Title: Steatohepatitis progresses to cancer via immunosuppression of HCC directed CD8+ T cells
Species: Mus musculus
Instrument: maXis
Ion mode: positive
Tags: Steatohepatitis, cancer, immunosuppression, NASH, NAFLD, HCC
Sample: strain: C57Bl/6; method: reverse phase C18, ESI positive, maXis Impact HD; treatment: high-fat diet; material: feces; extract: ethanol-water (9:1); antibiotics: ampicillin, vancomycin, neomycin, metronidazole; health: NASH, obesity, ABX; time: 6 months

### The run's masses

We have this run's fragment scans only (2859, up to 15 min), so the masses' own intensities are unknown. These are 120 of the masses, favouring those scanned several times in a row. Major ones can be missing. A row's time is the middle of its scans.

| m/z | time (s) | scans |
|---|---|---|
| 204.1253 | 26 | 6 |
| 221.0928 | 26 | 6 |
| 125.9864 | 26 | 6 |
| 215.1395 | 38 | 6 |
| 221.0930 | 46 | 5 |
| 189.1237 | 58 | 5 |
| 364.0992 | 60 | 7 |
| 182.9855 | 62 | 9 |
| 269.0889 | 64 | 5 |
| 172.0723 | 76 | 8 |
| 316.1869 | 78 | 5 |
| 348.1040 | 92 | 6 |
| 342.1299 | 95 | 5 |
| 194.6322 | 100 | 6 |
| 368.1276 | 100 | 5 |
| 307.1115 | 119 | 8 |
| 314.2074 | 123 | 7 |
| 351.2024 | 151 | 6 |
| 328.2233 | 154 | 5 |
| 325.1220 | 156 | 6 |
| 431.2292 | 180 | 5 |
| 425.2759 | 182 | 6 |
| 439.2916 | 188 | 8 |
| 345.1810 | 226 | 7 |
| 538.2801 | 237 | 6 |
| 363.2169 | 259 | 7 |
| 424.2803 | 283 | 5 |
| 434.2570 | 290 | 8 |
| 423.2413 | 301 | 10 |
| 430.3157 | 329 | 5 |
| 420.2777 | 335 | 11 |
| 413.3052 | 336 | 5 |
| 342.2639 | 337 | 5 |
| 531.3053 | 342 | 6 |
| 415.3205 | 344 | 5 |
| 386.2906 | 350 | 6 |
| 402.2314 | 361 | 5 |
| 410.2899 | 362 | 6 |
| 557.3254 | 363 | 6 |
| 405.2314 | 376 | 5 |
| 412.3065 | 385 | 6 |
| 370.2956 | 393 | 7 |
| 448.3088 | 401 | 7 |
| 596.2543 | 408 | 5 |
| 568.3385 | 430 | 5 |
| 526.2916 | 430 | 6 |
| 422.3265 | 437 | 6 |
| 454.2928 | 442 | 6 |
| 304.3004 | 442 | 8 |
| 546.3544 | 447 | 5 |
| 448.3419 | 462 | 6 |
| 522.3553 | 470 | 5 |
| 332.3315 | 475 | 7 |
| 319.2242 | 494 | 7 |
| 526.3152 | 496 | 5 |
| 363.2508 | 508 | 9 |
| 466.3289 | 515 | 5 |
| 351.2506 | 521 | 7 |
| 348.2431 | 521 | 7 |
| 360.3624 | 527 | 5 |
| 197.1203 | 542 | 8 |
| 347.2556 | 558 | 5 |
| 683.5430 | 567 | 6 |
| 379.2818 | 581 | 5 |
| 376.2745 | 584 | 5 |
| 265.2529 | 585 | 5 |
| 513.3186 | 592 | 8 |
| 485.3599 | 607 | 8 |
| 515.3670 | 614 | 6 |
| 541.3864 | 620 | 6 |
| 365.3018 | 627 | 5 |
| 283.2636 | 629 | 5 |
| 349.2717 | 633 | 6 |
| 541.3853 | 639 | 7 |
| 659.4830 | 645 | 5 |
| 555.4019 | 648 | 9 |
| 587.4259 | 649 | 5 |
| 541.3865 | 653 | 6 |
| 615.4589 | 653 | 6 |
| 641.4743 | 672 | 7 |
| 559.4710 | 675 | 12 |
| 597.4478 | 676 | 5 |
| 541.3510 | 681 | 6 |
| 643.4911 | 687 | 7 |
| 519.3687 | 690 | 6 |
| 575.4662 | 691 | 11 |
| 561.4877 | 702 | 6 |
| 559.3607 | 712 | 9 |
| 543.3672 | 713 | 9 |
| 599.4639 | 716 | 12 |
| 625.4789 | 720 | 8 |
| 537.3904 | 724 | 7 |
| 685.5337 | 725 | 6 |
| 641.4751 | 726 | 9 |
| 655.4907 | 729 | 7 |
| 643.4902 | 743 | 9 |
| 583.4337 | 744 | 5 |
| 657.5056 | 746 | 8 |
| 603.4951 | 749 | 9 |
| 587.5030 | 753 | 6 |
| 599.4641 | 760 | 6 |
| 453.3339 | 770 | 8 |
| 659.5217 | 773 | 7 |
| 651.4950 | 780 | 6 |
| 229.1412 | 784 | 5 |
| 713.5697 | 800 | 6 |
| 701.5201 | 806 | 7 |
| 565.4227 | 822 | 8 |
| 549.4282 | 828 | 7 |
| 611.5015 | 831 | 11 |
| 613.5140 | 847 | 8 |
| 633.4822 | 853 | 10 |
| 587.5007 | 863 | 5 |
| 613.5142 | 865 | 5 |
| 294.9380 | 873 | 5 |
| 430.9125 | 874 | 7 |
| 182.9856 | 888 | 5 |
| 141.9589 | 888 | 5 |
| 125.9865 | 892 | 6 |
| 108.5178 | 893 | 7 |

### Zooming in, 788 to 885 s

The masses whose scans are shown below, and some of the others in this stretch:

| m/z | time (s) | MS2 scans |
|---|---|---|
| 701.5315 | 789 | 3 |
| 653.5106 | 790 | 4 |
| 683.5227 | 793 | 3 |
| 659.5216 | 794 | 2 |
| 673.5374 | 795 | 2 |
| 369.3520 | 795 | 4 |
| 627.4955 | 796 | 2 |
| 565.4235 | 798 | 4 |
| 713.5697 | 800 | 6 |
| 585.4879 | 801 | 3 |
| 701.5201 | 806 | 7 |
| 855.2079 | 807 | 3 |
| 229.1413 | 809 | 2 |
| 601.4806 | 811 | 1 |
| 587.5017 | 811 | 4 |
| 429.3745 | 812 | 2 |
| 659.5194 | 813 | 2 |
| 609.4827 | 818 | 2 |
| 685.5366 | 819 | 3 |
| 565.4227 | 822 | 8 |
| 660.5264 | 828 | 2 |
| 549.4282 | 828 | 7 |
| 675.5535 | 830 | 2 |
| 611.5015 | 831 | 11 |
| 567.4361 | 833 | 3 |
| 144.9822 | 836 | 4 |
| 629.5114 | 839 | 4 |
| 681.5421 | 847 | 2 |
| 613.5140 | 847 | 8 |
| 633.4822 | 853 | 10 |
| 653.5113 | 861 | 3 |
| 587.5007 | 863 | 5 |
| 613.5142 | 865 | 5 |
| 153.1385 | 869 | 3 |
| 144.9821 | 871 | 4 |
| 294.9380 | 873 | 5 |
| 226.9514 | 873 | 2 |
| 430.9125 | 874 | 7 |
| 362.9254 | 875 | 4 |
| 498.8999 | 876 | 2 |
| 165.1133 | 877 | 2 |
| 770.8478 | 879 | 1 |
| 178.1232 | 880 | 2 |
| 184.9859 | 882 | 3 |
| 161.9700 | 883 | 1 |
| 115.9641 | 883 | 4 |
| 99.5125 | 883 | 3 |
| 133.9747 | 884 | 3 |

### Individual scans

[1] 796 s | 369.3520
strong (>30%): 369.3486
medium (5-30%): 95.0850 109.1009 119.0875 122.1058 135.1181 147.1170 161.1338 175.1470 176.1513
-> Small ions: 147.1170 C11H15+, 109.1009 C8H13+, 95.0850 C7H11+. No formula scored well. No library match.

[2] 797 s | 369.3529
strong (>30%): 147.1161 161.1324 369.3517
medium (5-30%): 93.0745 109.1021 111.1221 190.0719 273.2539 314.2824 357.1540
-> The ion is C27H45+. This scan alone may not settle the call.

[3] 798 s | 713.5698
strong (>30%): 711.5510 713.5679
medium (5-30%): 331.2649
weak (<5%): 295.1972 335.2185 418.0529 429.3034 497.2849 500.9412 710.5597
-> No formula scored well. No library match.

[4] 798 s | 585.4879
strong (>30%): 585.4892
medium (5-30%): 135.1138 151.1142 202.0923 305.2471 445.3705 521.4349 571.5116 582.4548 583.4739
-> Fragments: 521.4349 C36H57O2+, 305.2471 C20H33O2+. Tentative composition C38H65O4+.

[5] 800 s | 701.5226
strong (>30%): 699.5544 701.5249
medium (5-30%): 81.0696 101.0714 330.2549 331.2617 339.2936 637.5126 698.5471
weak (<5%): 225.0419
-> Small ions: 101.0714 C4H9N2O+, 81.0696 C6H9+. No formula scored well. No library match.

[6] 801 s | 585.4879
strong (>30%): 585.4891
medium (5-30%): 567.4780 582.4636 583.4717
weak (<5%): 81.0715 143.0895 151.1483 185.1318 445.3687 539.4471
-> Losses from the precursor: H2O to 567.4780, C2H6O to 539.4471. Fragment formulas: 567.4780 C38H63O3+, 539.4471 C36H59O3+, 151.1483 C11H19+. Tentative composition C38H65O4+.

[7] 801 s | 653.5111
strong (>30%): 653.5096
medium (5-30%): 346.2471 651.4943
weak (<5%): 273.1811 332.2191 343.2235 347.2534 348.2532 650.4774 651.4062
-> Formula candidates: C37H69N2O7+ 0.11. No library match.

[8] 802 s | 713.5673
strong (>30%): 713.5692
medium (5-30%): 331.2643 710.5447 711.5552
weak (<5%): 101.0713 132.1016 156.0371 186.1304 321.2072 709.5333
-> Small ions: 132.1016 C6H14NO2+, 101.0713 C4H9N2O+. No formula scored well. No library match.

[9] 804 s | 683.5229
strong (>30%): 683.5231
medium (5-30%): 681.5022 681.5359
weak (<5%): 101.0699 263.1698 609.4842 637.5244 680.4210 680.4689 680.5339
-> Tentative composition C43H71O6+. This scan alone may not settle the call.

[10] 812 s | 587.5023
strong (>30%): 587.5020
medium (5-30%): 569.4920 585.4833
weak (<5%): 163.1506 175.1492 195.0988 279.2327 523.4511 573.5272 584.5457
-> Losses from the precursor: H2O to 569.4920. Tentative composition C38H67O4+. This scan alone may not settle the call.

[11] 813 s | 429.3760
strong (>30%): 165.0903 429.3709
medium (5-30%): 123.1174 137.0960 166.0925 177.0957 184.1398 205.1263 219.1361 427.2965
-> Small ions: 137.0960 C9H13O+, 123.1174 C9H15+. No formula scored well. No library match.

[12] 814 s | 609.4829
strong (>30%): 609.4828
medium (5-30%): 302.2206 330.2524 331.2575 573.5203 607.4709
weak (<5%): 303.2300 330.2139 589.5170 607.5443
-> Tentative composition C38H66NaO4+. This ion alone may not settle the call.

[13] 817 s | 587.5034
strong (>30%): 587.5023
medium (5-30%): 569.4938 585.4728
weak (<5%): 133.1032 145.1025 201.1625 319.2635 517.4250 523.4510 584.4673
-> Losses from the precursor: H2O to 569.4938. Assigned product ions: 569.4938 C38H65O3+, 523.4510 C36H59O2+, 517.4250 C33H57O4+, 319.2635 C21H35O2+. Tentative composition C38H67O4+.

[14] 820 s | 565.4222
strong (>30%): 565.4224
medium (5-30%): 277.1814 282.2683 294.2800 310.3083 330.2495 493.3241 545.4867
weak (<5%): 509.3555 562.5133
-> No formula scored well. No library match.

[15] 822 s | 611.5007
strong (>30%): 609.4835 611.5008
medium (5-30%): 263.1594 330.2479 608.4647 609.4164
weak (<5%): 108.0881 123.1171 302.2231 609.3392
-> Tentative composition C40H67O4+. This scan alone may not settle the call.

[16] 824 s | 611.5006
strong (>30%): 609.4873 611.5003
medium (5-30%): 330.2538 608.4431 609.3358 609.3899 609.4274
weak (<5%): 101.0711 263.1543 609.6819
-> Tentative composition C40H67O4+. This scan alone may not settle the call.

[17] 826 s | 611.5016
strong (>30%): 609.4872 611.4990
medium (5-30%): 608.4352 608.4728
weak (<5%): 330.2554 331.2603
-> Tentative composition C38H68NaO4+.

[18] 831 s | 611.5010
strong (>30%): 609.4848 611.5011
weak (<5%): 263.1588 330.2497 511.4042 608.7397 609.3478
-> Tentative composition C40H67O4+. This scan alone may not settle the call.

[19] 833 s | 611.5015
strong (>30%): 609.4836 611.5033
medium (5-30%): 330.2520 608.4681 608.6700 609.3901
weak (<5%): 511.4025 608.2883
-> Tentative composition C38H68NaO4+.

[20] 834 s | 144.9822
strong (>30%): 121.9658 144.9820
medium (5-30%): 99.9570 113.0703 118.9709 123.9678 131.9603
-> Likely inorganic or metal-containing ion. (p = 0.80)

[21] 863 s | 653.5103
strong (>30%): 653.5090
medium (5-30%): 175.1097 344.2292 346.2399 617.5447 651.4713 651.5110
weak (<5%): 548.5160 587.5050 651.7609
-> Tentative composition C40H70NaO5+. This ion alone may not settle the call.

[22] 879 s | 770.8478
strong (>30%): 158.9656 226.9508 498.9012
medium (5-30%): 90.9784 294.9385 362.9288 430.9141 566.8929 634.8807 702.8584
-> Likely salt cluster ion. This scan alone may not settle the call. (p = 0.87)

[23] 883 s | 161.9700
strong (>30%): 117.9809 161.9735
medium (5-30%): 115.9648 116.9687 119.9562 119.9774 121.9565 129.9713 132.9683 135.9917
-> Likely inorganic or metal-containing ion. (p = 0.65)

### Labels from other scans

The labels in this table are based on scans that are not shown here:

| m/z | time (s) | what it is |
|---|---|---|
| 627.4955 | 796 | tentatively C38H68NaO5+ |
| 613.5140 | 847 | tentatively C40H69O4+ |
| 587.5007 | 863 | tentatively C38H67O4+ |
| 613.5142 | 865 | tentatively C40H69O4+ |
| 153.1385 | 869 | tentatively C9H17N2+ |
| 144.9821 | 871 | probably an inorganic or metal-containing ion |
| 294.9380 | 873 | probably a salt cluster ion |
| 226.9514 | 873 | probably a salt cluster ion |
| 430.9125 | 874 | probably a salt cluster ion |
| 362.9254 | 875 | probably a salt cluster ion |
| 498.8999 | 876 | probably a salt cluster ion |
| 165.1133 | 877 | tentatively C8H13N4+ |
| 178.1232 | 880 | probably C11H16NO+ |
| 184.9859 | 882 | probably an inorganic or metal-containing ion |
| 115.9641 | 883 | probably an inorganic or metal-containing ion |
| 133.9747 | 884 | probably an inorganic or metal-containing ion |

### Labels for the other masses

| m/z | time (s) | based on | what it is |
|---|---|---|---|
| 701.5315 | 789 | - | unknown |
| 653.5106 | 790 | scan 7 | unknown |
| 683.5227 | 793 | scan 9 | tentatively C43H71O6+ |
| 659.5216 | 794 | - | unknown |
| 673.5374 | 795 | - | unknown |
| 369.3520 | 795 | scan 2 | probably C27H45+ |
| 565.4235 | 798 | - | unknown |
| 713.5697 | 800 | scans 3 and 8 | unknown |
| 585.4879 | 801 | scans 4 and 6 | tentatively C38H65O4+ |
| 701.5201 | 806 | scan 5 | unknown |
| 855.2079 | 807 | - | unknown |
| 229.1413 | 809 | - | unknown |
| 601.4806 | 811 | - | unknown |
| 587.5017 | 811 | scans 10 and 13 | tentatively C38H67O4+ |
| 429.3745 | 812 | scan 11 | unknown |
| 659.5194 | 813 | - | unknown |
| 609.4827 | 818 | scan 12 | tentatively C38H66NaO4+ |
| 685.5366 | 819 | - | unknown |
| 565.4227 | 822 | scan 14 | unknown |
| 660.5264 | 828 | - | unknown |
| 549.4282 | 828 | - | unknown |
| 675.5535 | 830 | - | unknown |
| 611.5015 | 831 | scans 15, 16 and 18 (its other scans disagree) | tentatively C40H67O4+ |
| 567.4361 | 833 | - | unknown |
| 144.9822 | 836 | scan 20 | probably an inorganic or metal-containing ion |
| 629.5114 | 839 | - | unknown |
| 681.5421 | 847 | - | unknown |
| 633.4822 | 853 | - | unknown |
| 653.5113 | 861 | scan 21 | tentatively C40H70NaO5+ |
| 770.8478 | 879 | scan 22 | probably a salt cluster ion |
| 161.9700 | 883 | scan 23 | probably an inorganic or metal-containing ion |
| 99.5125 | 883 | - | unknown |